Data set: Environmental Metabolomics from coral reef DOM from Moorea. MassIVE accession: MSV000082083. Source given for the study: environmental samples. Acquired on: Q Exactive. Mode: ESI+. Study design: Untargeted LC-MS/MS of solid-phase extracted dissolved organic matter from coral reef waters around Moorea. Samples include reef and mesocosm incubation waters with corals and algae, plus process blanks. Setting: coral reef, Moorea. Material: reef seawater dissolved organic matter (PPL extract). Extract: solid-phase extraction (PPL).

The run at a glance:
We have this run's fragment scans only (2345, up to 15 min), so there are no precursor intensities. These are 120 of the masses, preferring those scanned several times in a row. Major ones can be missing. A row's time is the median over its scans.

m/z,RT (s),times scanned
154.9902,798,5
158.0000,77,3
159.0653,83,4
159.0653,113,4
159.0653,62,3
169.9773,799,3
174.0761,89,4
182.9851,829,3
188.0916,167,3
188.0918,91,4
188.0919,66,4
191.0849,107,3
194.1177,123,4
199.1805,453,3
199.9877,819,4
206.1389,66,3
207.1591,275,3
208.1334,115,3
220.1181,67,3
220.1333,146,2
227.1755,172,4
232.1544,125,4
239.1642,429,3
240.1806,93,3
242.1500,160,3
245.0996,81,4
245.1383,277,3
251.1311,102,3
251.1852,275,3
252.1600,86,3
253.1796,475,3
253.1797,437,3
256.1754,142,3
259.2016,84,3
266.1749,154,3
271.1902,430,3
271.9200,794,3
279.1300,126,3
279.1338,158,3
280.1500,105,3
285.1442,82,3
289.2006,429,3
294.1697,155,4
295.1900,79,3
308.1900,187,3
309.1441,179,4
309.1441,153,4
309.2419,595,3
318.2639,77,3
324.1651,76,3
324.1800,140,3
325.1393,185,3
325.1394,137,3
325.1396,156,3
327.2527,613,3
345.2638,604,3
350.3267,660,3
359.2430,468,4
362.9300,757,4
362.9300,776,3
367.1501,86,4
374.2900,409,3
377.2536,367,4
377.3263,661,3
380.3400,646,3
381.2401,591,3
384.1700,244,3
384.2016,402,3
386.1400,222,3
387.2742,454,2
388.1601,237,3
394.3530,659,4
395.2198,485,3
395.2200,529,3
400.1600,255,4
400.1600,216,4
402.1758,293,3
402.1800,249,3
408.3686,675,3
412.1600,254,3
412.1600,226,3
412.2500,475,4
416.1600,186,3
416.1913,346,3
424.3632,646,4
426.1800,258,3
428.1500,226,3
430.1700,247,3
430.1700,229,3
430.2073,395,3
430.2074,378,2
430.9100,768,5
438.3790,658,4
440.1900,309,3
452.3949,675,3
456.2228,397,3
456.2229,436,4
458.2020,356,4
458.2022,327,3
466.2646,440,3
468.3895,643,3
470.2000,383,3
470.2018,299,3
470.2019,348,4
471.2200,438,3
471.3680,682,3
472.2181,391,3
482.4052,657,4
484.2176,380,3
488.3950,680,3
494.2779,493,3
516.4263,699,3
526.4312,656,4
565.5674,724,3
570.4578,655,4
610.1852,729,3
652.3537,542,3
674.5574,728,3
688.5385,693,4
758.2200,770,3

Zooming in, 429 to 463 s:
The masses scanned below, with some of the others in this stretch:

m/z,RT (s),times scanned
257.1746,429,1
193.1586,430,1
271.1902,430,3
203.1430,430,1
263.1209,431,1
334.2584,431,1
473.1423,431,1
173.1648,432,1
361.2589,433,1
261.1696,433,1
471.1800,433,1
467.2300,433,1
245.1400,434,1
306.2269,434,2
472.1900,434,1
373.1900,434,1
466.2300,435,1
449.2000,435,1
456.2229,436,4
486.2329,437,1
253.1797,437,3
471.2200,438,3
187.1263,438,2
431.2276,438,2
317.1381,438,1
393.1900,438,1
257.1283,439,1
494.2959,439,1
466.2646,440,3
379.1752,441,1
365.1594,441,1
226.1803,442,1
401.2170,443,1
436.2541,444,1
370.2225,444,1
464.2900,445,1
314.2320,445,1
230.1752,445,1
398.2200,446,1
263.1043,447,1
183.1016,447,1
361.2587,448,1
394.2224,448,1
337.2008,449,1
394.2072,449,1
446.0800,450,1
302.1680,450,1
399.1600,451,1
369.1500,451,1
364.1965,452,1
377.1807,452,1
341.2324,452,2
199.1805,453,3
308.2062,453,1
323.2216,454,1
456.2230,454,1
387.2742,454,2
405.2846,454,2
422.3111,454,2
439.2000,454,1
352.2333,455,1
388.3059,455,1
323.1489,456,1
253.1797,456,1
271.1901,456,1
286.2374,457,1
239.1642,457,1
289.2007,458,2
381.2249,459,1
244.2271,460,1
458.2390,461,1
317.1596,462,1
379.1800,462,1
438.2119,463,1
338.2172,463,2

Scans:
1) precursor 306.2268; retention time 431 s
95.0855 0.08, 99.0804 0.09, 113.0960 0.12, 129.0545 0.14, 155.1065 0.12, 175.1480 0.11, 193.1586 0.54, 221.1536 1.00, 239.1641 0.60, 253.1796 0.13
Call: Ion C15H32NO5+, likely [M+NH4]+ of C15H28O5; structure open.

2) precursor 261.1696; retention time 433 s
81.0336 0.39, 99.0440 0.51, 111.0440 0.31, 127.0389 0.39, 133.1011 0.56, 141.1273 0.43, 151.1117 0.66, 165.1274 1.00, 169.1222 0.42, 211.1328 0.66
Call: Ion C13H25O5+, likely [M+H]+ of C13H24O5; structure open.

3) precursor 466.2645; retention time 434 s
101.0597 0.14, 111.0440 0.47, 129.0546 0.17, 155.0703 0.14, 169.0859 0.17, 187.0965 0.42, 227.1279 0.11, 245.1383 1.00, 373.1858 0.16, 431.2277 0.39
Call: Ion C21H40NO10+, likely [M+NH4]+ of C21H36O10; structure open.

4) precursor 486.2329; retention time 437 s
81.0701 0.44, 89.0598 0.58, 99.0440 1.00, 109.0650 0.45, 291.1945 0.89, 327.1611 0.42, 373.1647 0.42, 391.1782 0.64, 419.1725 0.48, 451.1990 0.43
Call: Assigned product ions: 291.1945 C18H27O3+, 99.0440 C5H7O2+. The ion is C23H36NO10+.

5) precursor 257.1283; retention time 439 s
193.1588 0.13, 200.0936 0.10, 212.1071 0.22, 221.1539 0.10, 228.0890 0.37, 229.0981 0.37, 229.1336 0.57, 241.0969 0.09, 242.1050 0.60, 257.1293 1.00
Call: The ion is C15H17N2O2+.

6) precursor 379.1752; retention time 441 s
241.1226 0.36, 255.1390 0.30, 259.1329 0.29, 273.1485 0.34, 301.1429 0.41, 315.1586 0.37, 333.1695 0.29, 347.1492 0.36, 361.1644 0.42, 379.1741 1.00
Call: Fragment formulas: 361.1644 C20H25O6+, 315.1586 C19H23O4+, 301.1429 C18H21O4+, 241.1226 C16H17O2+. The ion is C20H27O7+.

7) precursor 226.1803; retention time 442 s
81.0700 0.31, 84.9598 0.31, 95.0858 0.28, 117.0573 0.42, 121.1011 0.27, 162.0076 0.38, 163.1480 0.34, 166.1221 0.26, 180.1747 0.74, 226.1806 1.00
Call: The ion is C13H24NO2+.

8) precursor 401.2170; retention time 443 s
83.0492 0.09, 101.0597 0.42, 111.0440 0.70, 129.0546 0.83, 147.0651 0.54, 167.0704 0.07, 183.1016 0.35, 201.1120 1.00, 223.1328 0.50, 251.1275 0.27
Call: The ion is C20H33O8+.

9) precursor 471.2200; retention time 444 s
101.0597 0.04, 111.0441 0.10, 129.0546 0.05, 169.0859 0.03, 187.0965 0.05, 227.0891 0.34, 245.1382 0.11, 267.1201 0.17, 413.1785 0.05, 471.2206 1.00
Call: Elutes with scan 3, and together they fit one molecule, C21H36O10, as [M+NH4]+ there and [M+Na]+ here. So this ion is probably C21H36NaO10+.

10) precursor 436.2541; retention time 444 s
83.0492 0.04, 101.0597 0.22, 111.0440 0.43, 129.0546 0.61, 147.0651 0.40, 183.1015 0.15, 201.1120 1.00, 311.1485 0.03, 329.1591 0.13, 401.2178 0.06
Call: Assigned ions: 201.1120 C10H17O4+, 183.1015 C10H15O3+, 147.0651 C6H11O4+, 129.0546 C6H9O3+, 111.0440 C6H7O2+, 101.0597 C5H9O2+. Likely (AA-BD)2 linear, O=C(O)CCCCC(=O)OCCCCOC(=O)CCCCC(=O)OCCCCO (C20H34O9, [M+NH4]+). Likely class: Hydroxy acids and derivatives.
Possible structures for C20H34O9 [M+NH4]+ (probability): (AA-BD)2 linear, O=C(O)CCCCC(=O)OCCCCOC(=O)CCCCC(=O)OCCCCO: 82% | something else: 18%

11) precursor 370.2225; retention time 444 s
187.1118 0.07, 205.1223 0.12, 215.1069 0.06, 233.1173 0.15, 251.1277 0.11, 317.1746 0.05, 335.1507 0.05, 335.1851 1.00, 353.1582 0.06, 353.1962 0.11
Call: Assigned product ions: 353.1962 C19H29O6+, 335.1851 C19H27O5+, 317.1746 C19H25O4+, 251.1277 C14H19O4+, 205.1223 C13H17O2+, 187.1118 C13H15O+. Ion C19H32NO6+, likely [M+NH4]+ of C19H28O6; structure open.

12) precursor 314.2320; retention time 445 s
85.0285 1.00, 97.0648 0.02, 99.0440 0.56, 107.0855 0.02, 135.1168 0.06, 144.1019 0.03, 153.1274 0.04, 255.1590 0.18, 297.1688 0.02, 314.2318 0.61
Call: Fragment formulas: 255.1590 C14H23O4+, 99.0440 C5H7O2+, 85.0285 C4H5O2+. Fragments are those of a acylcarnitine. Mass fits CAR 10:1, C17H31NO4, as [M+H]+. The chain is known only by its carbons and double bonds.

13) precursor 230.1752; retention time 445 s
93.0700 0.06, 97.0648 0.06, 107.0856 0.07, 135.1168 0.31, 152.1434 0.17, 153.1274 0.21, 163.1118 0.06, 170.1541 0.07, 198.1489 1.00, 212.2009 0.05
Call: Ion C12H24NO3+, likely [M+H]+ of C12H23NO3; structure open.

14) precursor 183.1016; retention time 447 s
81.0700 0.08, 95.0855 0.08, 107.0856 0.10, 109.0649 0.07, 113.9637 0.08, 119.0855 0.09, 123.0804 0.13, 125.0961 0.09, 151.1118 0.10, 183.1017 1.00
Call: Assigned ions: 125.0961 C8H13O+, 123.0804 C8H11O+, 107.0856 C8H11+. The ion is C10H15O3+.

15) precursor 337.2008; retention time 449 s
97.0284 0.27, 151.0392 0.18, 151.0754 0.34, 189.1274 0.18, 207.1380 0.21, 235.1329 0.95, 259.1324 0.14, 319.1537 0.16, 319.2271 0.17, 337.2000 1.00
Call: Fragment formulas: 235.1329 C14H19O3+, 207.1380 C13H19O2+, 151.0754 C9H11O2+, 97.0284 C5H5O2+. The ion is C19H29O5+.

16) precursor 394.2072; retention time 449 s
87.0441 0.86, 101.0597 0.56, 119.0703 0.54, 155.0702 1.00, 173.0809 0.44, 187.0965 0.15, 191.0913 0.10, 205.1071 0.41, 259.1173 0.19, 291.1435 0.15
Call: Ion C17H32NO9+, likely [M+NH4]+ of C17H28O9; structure open.

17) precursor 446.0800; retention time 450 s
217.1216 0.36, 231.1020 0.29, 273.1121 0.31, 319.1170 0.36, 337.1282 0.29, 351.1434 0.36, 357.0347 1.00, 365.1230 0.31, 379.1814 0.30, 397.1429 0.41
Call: No annotation.

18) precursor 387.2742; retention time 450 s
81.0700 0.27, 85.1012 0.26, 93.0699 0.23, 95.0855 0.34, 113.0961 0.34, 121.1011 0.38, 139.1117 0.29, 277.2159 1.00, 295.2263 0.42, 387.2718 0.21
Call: The ion is C21H39O6+.

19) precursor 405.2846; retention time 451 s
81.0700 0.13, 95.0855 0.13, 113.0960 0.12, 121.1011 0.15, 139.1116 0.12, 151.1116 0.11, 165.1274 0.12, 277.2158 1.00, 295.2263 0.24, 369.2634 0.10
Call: Neutral losses: 2 H2O to 369.2634. Assigned product ions: 295.2263 C18H31O3+, 277.2158 C18H29O2+, 121.1011 C9H13+. A weak lead: MG 18:1;O3, C21H40O7, [M+H]+.

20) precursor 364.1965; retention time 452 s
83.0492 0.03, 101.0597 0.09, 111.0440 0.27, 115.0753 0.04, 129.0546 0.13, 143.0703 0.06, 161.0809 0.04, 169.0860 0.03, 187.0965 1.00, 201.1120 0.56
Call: Ion C16H30NO8+, likely [M+NH4]+ of C16H26O8; structure open.

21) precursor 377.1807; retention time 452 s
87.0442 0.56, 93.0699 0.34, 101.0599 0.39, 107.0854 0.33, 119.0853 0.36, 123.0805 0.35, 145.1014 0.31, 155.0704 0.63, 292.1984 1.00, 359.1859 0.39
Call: Ion formula probably C17H29O9+.

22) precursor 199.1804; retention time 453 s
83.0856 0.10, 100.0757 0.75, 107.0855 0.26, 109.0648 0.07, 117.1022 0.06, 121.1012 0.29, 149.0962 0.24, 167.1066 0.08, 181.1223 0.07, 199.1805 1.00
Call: Assigned ions: 121.1012 C9H13+, 117.1022 C5H13N2O+, 109.0648 C7H9O+, 107.0855 C8H11+, 100.0757 C5H10NO+, 83.0856 C6H11+. Ion C11H23N2O+, likely [M+H]+ of C11H22N2O; structure open.

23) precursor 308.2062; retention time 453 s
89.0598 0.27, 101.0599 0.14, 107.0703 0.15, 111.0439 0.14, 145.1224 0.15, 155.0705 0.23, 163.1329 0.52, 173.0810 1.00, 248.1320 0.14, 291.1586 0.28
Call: The ion is C14H30NO6+.

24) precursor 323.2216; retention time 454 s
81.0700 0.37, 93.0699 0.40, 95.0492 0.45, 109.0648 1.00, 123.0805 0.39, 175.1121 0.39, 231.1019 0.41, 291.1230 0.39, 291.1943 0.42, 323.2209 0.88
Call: The ion is C19H31O4+.

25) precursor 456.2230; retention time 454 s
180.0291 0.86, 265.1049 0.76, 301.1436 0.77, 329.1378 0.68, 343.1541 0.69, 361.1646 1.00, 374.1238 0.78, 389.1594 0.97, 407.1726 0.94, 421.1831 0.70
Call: The ion is C22H34NO9+.

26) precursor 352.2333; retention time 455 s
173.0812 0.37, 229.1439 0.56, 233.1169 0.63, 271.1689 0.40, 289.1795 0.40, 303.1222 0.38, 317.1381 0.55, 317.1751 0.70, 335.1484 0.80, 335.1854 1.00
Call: The ion is C16H34NO7+. This scan alone may not settle the call. Much of the strong signal is not assigned to this ion.

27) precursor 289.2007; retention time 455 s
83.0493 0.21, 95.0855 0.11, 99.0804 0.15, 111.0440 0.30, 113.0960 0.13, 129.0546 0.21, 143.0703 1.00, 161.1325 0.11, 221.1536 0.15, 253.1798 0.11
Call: Ion C15H29O5+, likely [M+H]+ of C15H28O5; structure open.

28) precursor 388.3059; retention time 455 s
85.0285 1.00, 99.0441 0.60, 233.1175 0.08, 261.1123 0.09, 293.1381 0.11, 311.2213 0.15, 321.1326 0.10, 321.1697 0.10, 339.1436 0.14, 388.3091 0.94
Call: Peaks explained: 311.2213 C18H31O4+, 99.0441 C5H7O2+, 85.0285 C4H5O2+. acylcarnitine; CAR 14:0;O; C21H41NO5; [M+H]+. Only the carbons, unsaturation and extra oxygens of the chain are known.

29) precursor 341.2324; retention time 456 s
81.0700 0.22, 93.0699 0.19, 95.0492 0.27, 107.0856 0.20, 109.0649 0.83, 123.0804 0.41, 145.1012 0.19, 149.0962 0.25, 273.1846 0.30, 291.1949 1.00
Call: The ion is C19H33O5+.

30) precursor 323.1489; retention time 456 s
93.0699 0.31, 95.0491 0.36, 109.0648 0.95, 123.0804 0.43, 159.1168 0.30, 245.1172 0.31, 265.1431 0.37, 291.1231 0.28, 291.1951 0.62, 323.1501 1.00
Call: The ion is C17H23O6+.

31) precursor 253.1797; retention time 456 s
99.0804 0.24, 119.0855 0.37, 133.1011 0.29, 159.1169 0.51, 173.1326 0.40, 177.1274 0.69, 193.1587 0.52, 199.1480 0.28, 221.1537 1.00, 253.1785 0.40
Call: Appears at about the same time as scan 27, and the two masses fit one molecule, C15H28O5, as [M+H]+ there and [M+H-2H2O]+ here. The ion is then C15H25O3+.

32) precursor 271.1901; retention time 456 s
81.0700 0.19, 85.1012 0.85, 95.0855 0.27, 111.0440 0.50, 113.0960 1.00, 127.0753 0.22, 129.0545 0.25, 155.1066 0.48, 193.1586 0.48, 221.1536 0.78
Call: Comes out with scan 27, and together they fit one molecule, C15H28O5, as [M+H]+ there and [M+H-H2O]+ here. So this ion is probably C15H27O4+.

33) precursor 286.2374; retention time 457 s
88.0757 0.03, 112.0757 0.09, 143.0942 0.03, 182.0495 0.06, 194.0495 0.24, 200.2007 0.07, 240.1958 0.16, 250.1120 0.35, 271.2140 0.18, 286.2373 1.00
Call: Neutral losses: C2H6O to 240.1958. Ion formula probably C16H32NO3+. This scan alone may not settle the call.

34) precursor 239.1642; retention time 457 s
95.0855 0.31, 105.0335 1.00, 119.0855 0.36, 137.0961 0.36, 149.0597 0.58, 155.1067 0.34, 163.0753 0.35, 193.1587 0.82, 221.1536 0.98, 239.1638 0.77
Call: The ion is C14H23O3+.

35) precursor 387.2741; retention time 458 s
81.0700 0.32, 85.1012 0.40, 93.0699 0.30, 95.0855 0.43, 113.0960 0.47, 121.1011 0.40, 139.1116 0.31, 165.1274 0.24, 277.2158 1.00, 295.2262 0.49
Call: Elutes with scan 19, and together they fit one molecule, C21H40O7, as [M+H]+ there and [M+H-H2O]+ here. The ion is then C21H39O6+.

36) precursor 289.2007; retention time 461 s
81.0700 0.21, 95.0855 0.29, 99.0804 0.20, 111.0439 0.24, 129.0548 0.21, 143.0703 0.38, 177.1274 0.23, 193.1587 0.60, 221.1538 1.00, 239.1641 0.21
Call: Assigned product ions: 221.1538 C14H21O2+, 193.1587 C13H21O+. Ion C15H29O5+, likely [M+H]+ of C15H28O5; structure open.

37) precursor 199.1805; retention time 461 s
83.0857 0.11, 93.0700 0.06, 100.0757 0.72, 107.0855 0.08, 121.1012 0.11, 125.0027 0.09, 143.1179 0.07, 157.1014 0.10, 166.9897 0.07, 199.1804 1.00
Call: Ion C11H23N2O+, likely [M+H]+ of C11H22N2O; structure open.

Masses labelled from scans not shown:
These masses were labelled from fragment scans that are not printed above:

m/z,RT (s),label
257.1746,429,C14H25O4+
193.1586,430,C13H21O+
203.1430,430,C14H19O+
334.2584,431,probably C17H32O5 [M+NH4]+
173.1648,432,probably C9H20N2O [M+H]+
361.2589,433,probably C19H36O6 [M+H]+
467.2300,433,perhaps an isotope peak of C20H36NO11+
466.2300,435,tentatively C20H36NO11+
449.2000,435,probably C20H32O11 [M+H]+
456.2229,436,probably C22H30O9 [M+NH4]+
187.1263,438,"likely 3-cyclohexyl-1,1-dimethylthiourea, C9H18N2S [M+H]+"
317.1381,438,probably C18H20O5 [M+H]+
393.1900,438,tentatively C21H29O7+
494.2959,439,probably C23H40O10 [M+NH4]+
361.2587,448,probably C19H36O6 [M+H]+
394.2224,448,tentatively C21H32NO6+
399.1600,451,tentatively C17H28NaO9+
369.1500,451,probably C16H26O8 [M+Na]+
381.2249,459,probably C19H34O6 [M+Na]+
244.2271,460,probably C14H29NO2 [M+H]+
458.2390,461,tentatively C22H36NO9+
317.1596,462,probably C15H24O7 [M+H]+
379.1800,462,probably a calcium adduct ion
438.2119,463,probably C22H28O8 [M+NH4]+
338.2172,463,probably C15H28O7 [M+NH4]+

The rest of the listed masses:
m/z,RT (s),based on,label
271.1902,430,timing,probably [M+H-H2O]+ of the molecule that gives 306.2269 (C15H28O5)
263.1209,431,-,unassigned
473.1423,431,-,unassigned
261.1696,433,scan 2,probably C13H24O5 [M+H]+
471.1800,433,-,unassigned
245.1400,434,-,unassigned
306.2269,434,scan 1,probably C15H28O5 [M+NH4]+
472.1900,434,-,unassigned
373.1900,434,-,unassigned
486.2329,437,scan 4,C23H36NO10+
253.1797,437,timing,probably [M+H-2H2O]+ of the molecule that gives 306.2269 (C15H28O5)
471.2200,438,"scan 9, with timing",probably [M+Na]+ of the molecule that gives 466.2646 (C21H36O10)
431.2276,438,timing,probably [M+H-H2O]+ of the molecule that gives 466.2646 (C21H36O10)
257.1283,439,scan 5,C15H17N2O2+
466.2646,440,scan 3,probably C21H36O10 [M+NH4]+
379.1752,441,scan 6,C20H27O7+
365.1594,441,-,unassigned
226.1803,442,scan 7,C13H24NO2+
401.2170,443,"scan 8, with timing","probably [M+H-H2O]+ of the molecule that gives 436.2541 (likely (AA-BD)2 linear), usually a lab contaminant"
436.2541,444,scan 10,"likely (AA-BD)2 linear, C20H34O9 [M+NH4]+, usually a lab contaminant"
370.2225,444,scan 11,probably C19H28O6 [M+NH4]+
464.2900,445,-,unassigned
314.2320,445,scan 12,"CAR 10:1, C17H31NO4 [M+H]+"
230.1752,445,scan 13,probably C12H23NO3 [M+H]+
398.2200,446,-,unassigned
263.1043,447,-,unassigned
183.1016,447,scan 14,C10H15O3+
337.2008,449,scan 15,C19H29O5+
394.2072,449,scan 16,probably C17H28O9 [M+NH4]+
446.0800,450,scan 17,unassigned
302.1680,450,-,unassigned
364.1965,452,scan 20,probably C16H26O8 [M+NH4]+
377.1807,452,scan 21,tentatively C17H29O9+
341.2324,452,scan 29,C19H33O5+
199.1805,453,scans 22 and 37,probably C11H22N2O [M+H]+
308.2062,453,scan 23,probably C14H30NO6+
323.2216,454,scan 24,C19H31O4+
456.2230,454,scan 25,C22H34NO9+
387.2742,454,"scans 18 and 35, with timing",probably [M+H-H2O]+ of the molecule that gives 405.2846 (tentatively MG 18:1;O3)
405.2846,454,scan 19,"tentatively MG 18:1;O3, C21H40O7 [M+H]+"
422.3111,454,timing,probably [M+NH4]+ of the molecule that gives 405.2846 (tentatively MG 18:1;O3)
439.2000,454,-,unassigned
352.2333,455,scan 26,probably C16H34NO7+ (the spectrum may be mixed)
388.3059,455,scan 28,"CAR 14:0;O, C21H41NO5 [M+H]+"
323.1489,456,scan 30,C17H23O6+
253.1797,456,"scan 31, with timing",probably [M+H-2H2O]+ of the molecule that gives 289.2007 (C15H28O5)
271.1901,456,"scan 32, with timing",probably [M+H-H2O]+ of the molecule that gives 289.2007 (C15H28O5)
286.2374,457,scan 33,tentatively C16H32NO3+
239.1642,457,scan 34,C14H23O3+
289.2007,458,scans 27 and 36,probably C15H28O5 [M+H]+

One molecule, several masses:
- At 434 s, 3 masses probably come from one molecule, C15H28O5: 306.2269 [M+NH4]+, 271.1902 [M+H-H2O]+ and 253.1797 [M+H-2H2O]+.
- At 440 s, 3 masses probably come from one molecule, C21H36O10: 466.2646 [M+NH4]+, 471.2200 [M+Na]+ and 431.2276 [M+H-H2O]+.
- At 444 s, 2 masses probably come from one molecule, likely (AA-BD)2 linear (C20H34O9), usually a lab contaminant: 436.2541 [M+NH4]+ and 401.2170 [M+H-H2O]+.
- At 454 s, 3 masses probably come from one molecule, tentatively MG 18:1;O3 (C21H40O7): 405.2846 [M+H]+, 422.3111 [M+NH4]+ and 387.2742 [M+H-H2O]+.
- At 458 s, 3 masses probably come from one molecule, C15H28O5: 289.2007 [M+H]+, 271.1901 [M+H-H2O]+ and 253.1797 [M+H-2H2O]+.